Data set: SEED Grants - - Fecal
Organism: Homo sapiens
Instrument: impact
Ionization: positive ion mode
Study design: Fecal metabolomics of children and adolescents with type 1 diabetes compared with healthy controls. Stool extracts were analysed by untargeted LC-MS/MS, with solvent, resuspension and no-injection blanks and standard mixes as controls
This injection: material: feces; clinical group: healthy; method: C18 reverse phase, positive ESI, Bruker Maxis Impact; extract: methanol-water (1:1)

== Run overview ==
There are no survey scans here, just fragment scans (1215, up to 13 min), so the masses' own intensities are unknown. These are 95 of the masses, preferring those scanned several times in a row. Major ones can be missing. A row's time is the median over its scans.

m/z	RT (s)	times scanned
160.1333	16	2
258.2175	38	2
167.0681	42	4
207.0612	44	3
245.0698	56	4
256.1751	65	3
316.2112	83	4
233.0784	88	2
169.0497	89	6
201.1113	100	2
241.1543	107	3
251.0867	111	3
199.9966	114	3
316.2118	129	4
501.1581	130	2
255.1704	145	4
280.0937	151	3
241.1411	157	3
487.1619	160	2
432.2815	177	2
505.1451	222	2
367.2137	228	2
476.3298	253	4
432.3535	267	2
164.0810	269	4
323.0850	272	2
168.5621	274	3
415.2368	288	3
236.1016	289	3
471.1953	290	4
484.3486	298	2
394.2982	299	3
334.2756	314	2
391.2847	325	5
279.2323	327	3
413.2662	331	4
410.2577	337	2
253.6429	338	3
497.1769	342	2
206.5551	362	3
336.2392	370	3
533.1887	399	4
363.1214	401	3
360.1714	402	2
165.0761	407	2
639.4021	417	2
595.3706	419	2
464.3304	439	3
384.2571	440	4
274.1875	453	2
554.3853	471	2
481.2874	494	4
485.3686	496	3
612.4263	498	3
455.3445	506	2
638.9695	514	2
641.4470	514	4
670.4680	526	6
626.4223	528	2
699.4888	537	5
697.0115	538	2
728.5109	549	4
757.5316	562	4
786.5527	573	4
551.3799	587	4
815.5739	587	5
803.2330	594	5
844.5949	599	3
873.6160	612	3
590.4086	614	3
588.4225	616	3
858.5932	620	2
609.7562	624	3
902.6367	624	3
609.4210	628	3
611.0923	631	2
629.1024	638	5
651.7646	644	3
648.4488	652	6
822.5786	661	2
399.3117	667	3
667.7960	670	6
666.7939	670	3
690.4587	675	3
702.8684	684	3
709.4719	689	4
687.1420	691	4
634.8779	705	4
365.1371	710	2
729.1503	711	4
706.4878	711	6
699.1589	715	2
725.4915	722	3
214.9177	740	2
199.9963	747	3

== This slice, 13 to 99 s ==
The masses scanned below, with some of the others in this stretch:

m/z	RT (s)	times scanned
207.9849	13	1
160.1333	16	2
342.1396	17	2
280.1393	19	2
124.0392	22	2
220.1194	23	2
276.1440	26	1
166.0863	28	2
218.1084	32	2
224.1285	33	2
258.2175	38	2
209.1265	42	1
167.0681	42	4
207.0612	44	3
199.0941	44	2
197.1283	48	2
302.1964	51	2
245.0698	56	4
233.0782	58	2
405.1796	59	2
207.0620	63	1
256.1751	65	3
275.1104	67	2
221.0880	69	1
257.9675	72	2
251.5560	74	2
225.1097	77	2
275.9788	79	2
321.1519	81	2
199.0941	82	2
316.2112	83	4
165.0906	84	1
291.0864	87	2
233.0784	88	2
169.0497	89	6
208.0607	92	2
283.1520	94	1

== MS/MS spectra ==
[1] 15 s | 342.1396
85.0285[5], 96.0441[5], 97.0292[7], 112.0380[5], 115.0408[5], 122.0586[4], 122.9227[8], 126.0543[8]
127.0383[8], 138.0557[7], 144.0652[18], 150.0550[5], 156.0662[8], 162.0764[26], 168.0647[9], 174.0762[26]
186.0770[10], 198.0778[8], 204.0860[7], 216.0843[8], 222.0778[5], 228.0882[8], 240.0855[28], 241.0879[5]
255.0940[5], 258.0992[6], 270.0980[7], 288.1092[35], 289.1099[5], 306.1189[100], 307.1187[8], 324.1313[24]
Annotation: Likely formula C12H23NO10 ([M+H]+, ion C12H24NO10+).
Peaks:
  m/z 85.0285 C4H5O2+
  m/z 96.0441 C5H6NO+
  m/z 97.0292 C5H5O2+
  m/z 112.0380 C5H6NO2+
  m/z 122.0586 C7H8NO+
  m/z 126.0543 C6H8NO2+
  m/z 127.0383 C6H7O3+
  m/z 138.0557 C7H8NO2+
  m/z 144.0652 C6H10NO3+
  m/z 150.0550 C8H8NO2+
  m/z 156.0662 C7H10NO3+
  m/z 162.0764 C6H12NO4+
  m/z 168.0647 C8H10NO3+
  m/z 174.0762 C7H12NO4+
  m/z 186.0770 C8H12NO4+
  m/z 198.0778 C9H12NO4+
  m/z 204.0860 C8H14NO5+
  m/z 216.0843 C9H14NO5+
  m/z 222.0778 C11H12NO4+
  m/z 228.0882 C10H14NO5+
  m/z 240.0855 C11H14NO5+
  m/z 258.0992 C11H16NO6+
  m/z 270.0980 C12H16NO6+
  m/z 288.1092 C12H18NO7+
  m/z 306.1189 C12H20NO8+
  m/z 324.1313 C12H22NO9+

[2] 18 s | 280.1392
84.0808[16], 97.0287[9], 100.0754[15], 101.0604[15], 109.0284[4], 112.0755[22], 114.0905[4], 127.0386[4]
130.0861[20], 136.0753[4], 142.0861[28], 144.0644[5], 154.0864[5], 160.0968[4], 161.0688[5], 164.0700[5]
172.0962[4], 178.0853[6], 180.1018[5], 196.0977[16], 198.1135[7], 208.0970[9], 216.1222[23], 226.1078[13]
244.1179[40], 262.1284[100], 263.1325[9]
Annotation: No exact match. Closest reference: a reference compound, CC(CO)NC(C=O)C(O)C(O)C(O)CO ([M+H]+ 238.1285), shifted by +42.0106 (+C2H2O). Ion C11H22NO7+, neutral C11H21NO7. The scaffold is a hypothesis.
Peaks:
  m/z 84.0808 C5H10N+
  m/z 97.0287 C5H5O2+
  m/z 100.0754 C5H10NO+
  m/z 112.0755 C6H10NO+
  m/z 114.0905 C6H12NO+
  m/z 127.0386 C6H7O3+
  m/z 130.0861 C6H12NO2+
  m/z 142.0861 C7H12NO2+
  m/z 144.0644 C6H10NO3+
  m/z 154.0864 C8H12NO2+
  m/z 160.0968 C7H14NO3+
  m/z 172.0962 C8H14NO3+
  m/z 180.1018 C10H14NO2+
  m/z 196.0977 C10H14NO3+
  m/z 198.1135 C10H16NO3+
  m/z 208.0970 C11H14NO3+
  m/z 216.1222 C10H18NO4+
  m/z 226.1078 C11H16NO4+
  m/z 244.1179 C11H18NO5+
  m/z 262.1284 C11H20NO6+

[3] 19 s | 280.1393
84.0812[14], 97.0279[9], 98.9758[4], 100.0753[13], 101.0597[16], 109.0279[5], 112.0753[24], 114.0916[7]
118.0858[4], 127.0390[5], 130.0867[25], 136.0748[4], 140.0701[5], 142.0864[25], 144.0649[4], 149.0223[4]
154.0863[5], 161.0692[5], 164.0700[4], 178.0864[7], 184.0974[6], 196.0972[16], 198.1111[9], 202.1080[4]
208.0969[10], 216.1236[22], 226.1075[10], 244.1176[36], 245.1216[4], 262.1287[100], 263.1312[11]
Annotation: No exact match. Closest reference: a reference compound, CC(CO)NC(C=O)C(O)C(O)C(O)CO ([M+H]+ 238.1285), shifted by +42.0106 (+C2H2O). Formula C11H21NO7, [M+H]+. Treat the relationship as a lead only.
Peaks:
  m/z 84.0812 C5H10N+
  m/z 97.0279 C5H5O2+
  m/z 100.0753 C5H10NO+
  m/z 112.0753 C6H10NO+
  m/z 114.0916 C6H12NO+
  m/z 118.0858 C5H12NO2+
  m/z 127.0390 C6H7O3+
  m/z 130.0867 C6H12NO2+
  m/z 140.0701 C7H10NO2+
  m/z 142.0864 C7H12NO2+
  m/z 144.0649 C6H10NO3+
  m/z 154.0863 C8H12NO2+
  m/z 184.0974 C9H14NO3+
  m/z 196.0972 C10H14NO3+
  m/z 198.1111 C10H16NO3+
  m/z 202.1080 C9H16NO4+
  m/z 208.0969 C11H14NO3+
  m/z 216.1236 C10H18NO4+
  m/z 226.1075 C11H16NO4+
  m/z 244.1176 C11H18NO5+
  m/z 262.1287 C11H20NO6+

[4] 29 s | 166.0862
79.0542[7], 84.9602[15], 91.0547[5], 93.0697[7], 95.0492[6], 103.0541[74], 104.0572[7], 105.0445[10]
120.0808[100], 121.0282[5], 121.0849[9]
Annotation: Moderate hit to Phenylalanine, NC(Cc1ccccc1)C(=O)O; C9H11NO2 as [M+H]+. The formula is firmer than the structure. (Organic acids and derivatives / Carboxylic acids and derivatives).
Peaks:
  m/z 79.0542 C6H7+
  m/z 91.0547 C7H7+
  m/z 93.0697 C7H9+
  m/z 95.0492 C6H7O+
  m/z 103.0541 C8H7+
  m/z 120.0808 C8H10N+

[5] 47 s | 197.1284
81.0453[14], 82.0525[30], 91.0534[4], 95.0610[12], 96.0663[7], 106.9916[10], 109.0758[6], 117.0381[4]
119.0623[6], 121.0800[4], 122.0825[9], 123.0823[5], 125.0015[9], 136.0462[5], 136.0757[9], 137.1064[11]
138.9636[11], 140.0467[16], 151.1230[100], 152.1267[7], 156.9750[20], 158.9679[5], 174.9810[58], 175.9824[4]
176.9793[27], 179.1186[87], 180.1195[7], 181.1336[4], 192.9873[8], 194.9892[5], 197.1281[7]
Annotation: Likely formula C10H16N2O2 ([M+H]+, ion C10H17N2O2+).
Candidates for C10H16N2O2 [M+H]+, with the chance of each:
  0.15 7-(1H-imidazol-2-yl)heptanoic acid, O=C(O)CCCCCCc1ncc[nH]1
  0.08 7-(1H-imidazol-5-yl)heptanoic acid, O=C(O)CCCCCCc1cnc[nH]1
  0.77 none of these
Peaks:
  m/z 81.0453 C4H5N2+
  m/z 91.0534 C7H7+
  m/z 95.0610 C5H7N2+
  m/z 109.0758 C6H9N2+
  m/z 136.0757 C8H10NO+
  m/z 137.1064 C8H13N2+
  m/z 151.1230 C9H15N2+
  m/z 179.1186 C10H15N2O+
  m/z 197.1281 precursor

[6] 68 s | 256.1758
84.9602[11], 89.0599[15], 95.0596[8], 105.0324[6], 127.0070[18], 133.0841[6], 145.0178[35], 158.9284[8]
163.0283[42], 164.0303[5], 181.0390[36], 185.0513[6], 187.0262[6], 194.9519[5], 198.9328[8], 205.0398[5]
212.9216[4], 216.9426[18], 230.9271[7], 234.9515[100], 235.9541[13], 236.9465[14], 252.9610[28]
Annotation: Best ion formula, uncertain: C10H26NO6+. Much of the strong signal is not assigned to this ion.

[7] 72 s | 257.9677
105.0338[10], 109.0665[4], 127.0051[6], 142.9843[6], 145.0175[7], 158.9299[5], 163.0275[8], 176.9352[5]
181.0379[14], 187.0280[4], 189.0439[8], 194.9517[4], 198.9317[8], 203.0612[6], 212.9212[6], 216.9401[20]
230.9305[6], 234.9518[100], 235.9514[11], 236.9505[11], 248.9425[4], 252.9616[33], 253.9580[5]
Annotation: Likely inorganic or metal-containing ion.

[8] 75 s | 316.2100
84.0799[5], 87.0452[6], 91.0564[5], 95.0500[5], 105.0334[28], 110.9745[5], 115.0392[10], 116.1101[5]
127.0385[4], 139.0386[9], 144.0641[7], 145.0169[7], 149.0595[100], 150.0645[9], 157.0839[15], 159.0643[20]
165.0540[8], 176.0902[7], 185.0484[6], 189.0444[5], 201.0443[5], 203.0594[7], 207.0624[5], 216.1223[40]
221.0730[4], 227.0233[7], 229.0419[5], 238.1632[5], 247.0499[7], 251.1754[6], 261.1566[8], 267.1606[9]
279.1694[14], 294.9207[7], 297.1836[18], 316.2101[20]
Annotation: Best ion formula, uncertain: C16H30NO5+. This scan alone may not settle the call.
Candidates for C16H29NO5 [M+H]+, with the chance of each:
  0.22 COC(=O)CCC(=O)OCCN1C(C)(C)CC(O)CC1(C)C
  0.04 C=C(CC(=O)OC)OOCCN1C(C)(C)CC(O)CC1(C)C
  0.03 COC(=O)CCC(=O)OCCN1C(C)(C)CCC(O)C1(C)C
  0.71 none of these
Peaks:
  m/z 84.0799 C5H10N+
  m/z 87.0452 C4H7O2+
  m/z 95.0500 C6H7O+
  m/z 105.0334 C7H5O+
  m/z 115.0392 C5H7O3+
  m/z 127.0385 C6H7O3+
  m/z 139.0386 C7H7O3+
  m/z 144.0641 C6H10NO3+
  m/z 149.0595 C9H9O2+
  m/z 157.0839 C8H13O3+
  m/z 159.0643 C7H11O4+
  m/z 165.0540 C9H9O3+
  m/z 176.0902 C7H14NO4+
  m/z 216.1223 C10H18NO4+
  m/z 238.1632 C10H24NO5+
  m/z 267.1606 C15H23O4+
  m/z 316.2101 precursor

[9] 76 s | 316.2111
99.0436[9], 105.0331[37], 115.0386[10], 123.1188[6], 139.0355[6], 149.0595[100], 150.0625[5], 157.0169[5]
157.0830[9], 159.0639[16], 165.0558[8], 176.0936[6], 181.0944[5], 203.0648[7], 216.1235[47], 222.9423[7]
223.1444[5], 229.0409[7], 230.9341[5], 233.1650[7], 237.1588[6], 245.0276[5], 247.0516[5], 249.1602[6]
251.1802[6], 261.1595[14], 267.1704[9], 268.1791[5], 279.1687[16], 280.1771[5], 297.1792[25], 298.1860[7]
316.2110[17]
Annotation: Tentatively COC(=O)CCC(=O)OCCN1C(C)(C)CC(O)CC1(C)C or a related isomer (C16H29NO5, [M+H]+). This scan alone may not settle the call.
Candidates for C16H29NO5 [M+H]+, with the chance of each:
  0.33 COC(=O)CCC(=O)OCCN1C(C)(C)CC(O)CC1(C)C
  0.06 C=C(CC(=O)OC)OOCCN1C(C)(C)CC(O)CC1(C)C
  0.04 COC(=O)CCC(=O)OCCN1C(C)(C)CCC(O)C1(C)C
  0.57 none of these
Peaks:
  m/z 99.0436 C5H7O2+
  m/z 105.0331 C7H5O+
  m/z 115.0386 C5H7O3+
  m/z 149.0595 C9H9O2+
  m/z 159.0639 C7H11O4+
  m/z 165.0558 C9H9O3+
  m/z 176.0936 C7H14NO4+
  m/z 216.1235 C10H18NO4+
  m/z 316.2110 precursor

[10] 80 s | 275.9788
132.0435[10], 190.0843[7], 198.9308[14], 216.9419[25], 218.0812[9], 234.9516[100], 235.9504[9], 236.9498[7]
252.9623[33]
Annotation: Likely inorganic or metal-containing ion.

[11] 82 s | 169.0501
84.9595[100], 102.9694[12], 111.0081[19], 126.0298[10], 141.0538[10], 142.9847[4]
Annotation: Composition C8H9O4+; not identified further. Much of the strong signal is not assigned to this ion.

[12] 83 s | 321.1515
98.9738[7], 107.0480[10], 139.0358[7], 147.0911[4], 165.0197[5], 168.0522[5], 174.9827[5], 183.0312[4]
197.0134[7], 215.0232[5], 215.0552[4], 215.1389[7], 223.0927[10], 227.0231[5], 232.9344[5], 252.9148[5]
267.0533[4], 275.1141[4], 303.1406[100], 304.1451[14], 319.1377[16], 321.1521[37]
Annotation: Losses from the precursor: H2O to 303.1406. No formula scored well. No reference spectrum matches.

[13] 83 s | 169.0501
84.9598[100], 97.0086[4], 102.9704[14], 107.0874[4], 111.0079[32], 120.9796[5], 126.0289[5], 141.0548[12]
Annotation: Composition C8H9O4+; not identified further. Much of the strong signal is not assigned to this ion.

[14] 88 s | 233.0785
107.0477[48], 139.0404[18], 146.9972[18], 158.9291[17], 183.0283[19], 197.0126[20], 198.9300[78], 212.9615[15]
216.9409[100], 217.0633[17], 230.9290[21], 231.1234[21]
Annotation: Best ion formula, uncertain: C11H14NaO4+. This ion alone may not settle the call. Much of the strong signal is not assigned to this ion.

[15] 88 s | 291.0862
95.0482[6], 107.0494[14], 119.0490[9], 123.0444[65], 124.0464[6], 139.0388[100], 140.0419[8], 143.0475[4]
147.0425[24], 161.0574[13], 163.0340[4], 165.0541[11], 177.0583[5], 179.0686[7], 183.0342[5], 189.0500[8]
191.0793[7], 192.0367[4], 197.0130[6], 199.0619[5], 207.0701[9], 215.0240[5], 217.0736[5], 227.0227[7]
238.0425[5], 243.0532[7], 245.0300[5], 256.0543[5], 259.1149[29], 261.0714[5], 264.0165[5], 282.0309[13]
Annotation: [M+H]+ of C15H14O6, probably epicatechin, Oc1cc(O)c2c(c1)OC(c1ccc(O)c(O)c1)C(O)C2. Class: Flavonoids.
Candidates for C15H14O6 [M+H]+, with the chance of each:
  0.78 epicatechin, Oc1cc(O)c2c(c1)OC(c1ccc(O)c(O)c1)C(O)C2
  0.22 none of these
Peaks:
  m/z 95.0482 C6H7O+
  m/z 107.0494 C7H7O+ hydroxybenzyl
  m/z 119.0490 C8H7O+
  m/z 123.0444 C7H7O2+
  m/z 139.0388 C7H7O3+
  m/z 143.0475 C10H7O+
  m/z 147.0425 C9H7O2+
  m/z 165.0541 C9H9O3+
  m/z 179.0686 C10H11O3+
  m/z 199.0619 C9H11O5+

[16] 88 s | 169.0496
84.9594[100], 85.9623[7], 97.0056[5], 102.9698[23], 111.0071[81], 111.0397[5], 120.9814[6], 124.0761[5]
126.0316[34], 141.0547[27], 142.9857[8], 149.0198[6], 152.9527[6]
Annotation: Composition C8H9O4+; not identified further. Class: Organooxygen compounds.
Peaks:
  m/z 111.0071 C5H3O3+
  m/z 141.0547 C7H9O3+

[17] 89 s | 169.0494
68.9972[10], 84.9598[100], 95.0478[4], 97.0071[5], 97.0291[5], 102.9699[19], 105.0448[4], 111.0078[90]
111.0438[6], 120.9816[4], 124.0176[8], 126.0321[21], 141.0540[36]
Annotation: Composition C8H9O4+; not identified further. Class: Organooxygen compounds.
Peaks:
  m/z 68.9972 C3HO2+
  m/z 95.0478 C6H7O+
  m/z 97.0291 C5H5O2+
  m/z 111.0078 C5H3O3+
  m/z 111.0438 C6H7O2+
  m/z 141.0540 C7H9O3+

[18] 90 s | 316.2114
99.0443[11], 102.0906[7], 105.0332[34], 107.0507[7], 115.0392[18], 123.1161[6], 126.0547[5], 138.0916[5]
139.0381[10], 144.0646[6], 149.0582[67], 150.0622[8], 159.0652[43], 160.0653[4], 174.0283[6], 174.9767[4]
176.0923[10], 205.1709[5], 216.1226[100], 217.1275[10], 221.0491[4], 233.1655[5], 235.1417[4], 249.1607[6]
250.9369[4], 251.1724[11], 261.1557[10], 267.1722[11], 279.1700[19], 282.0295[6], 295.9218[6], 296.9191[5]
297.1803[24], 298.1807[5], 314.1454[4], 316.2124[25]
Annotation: Tentatively COC(=O)CCC(=O)OCCN1C(C)(C)CC(O)CC1(C)C or a related isomer (C16H29NO5, [M+H]+).
Candidates for C16H29NO5 [M+H]+, with the chance of each:
  0.41 COC(=O)CCC(=O)OCCN1C(C)(C)CC(O)CC1(C)C
  0.07 C=C(CC(=O)OC)OOCCN1C(C)(C)CC(O)CC1(C)C
  0.05 COC(=O)CCC(=O)OCCN1C(C)(C)CCC(O)C1(C)C
  0.47 none of these
Peaks:
  m/z 99.0443 C5H7O2+
  m/z 102.0906 C5H12NO+
  m/z 105.0332 C7H5O+
  m/z 107.0507 C7H7O+
  m/z 115.0392 C5H7O3+
  m/z 123.1161 C9H15+
  m/z 126.0547 C6H8NO2+
  m/z 138.0916 C8H12NO+
  m/z 139.0381 C7H7O3+
  m/z 144.0646 C6H10NO3+
  m/z 149.0582 C9H9O2+
  m/z 159.0652 C7H11O4+
  m/z 176.0923 C7H14NO4+
  m/z 216.1226 C10H18NO4+
  m/z 316.2124 precursor

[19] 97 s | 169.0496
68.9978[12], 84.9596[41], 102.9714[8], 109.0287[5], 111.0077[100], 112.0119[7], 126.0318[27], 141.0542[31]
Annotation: [M+H]+ of C8H8O4; best candidate, uncertain: 2,6-Dimethoxyquinone, COC1=CC(=O)C=C(OC)C1=O. Class: Organooxygen compounds.
Candidates for C8H8O4 [M+H]+, with the chance of each:
  0.60 2,6-Dimethoxyquinone, COC1=CC(=O)C=C(OC)C1=O
  0.14 2,5-Dimethoxy-1,4-benzoquinone, COC1=CC(=O)C(OC)=CC1=O
  0.05 4,5-dimethoxycyclohexa-3,5-diene-1,2-dione, COC1=CC(=O)C(=O)C=C1OC
  0.04 3,5-dimethoxycyclohexa-3,5-diene-1,2-dione, COC1=CC(=O)C(=O)C(OC)=C1
  0.17 none of these
Peaks:
  m/z 68.9978 C3HO2+
  m/z 109.0287 C6H5O2+
  m/z 111.0077 C5H3O3+
  m/z 141.0542 C7H9O3+

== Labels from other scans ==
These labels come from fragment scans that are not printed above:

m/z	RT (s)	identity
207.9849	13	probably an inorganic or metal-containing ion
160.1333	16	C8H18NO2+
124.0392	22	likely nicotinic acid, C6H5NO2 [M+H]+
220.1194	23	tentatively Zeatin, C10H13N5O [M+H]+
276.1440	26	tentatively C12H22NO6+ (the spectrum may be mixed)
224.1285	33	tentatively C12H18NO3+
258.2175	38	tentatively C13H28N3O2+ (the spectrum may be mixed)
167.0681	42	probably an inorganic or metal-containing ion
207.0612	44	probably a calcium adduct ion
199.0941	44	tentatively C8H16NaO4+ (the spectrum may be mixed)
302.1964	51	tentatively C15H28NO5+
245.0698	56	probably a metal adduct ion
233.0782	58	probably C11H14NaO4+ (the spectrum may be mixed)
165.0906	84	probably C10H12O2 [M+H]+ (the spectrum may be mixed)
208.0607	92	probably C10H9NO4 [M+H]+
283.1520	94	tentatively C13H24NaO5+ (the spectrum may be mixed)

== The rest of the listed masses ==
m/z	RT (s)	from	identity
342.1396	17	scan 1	probably C12H23NO10 [M+H]+
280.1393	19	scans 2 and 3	probably C11H21NO7 [M+H]+
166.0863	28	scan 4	tentatively Phenylalanine or an isomer, C9H11NO2 [M+H]+
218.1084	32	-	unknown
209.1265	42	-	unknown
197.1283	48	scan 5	probably C10H16N2O2 [M+H]+
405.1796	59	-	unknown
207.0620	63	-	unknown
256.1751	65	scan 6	tentatively C10H26NO6+ (the spectrum may be mixed)
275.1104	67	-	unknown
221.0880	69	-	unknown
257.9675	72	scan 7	probably an inorganic or metal-containing ion
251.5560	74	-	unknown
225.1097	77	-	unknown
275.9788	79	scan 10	probably an inorganic or metal-containing ion
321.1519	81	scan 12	unknown
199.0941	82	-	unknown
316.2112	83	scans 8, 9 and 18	tentatively COC(=O)CCC(=O)OCCN1C(C)(C)CC(O)CC1(C)C or an isomer, C16H29NO5 [M+H]+, usually a lab contaminant
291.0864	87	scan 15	likely epicatechin, C15H14O6 [M+H]+
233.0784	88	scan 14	tentatively C11H14NaO4+ (the spectrum may be mixed)
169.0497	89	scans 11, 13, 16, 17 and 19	tentatively 2,6-Dimethoxyquinone, C8H8O4 [M+H]+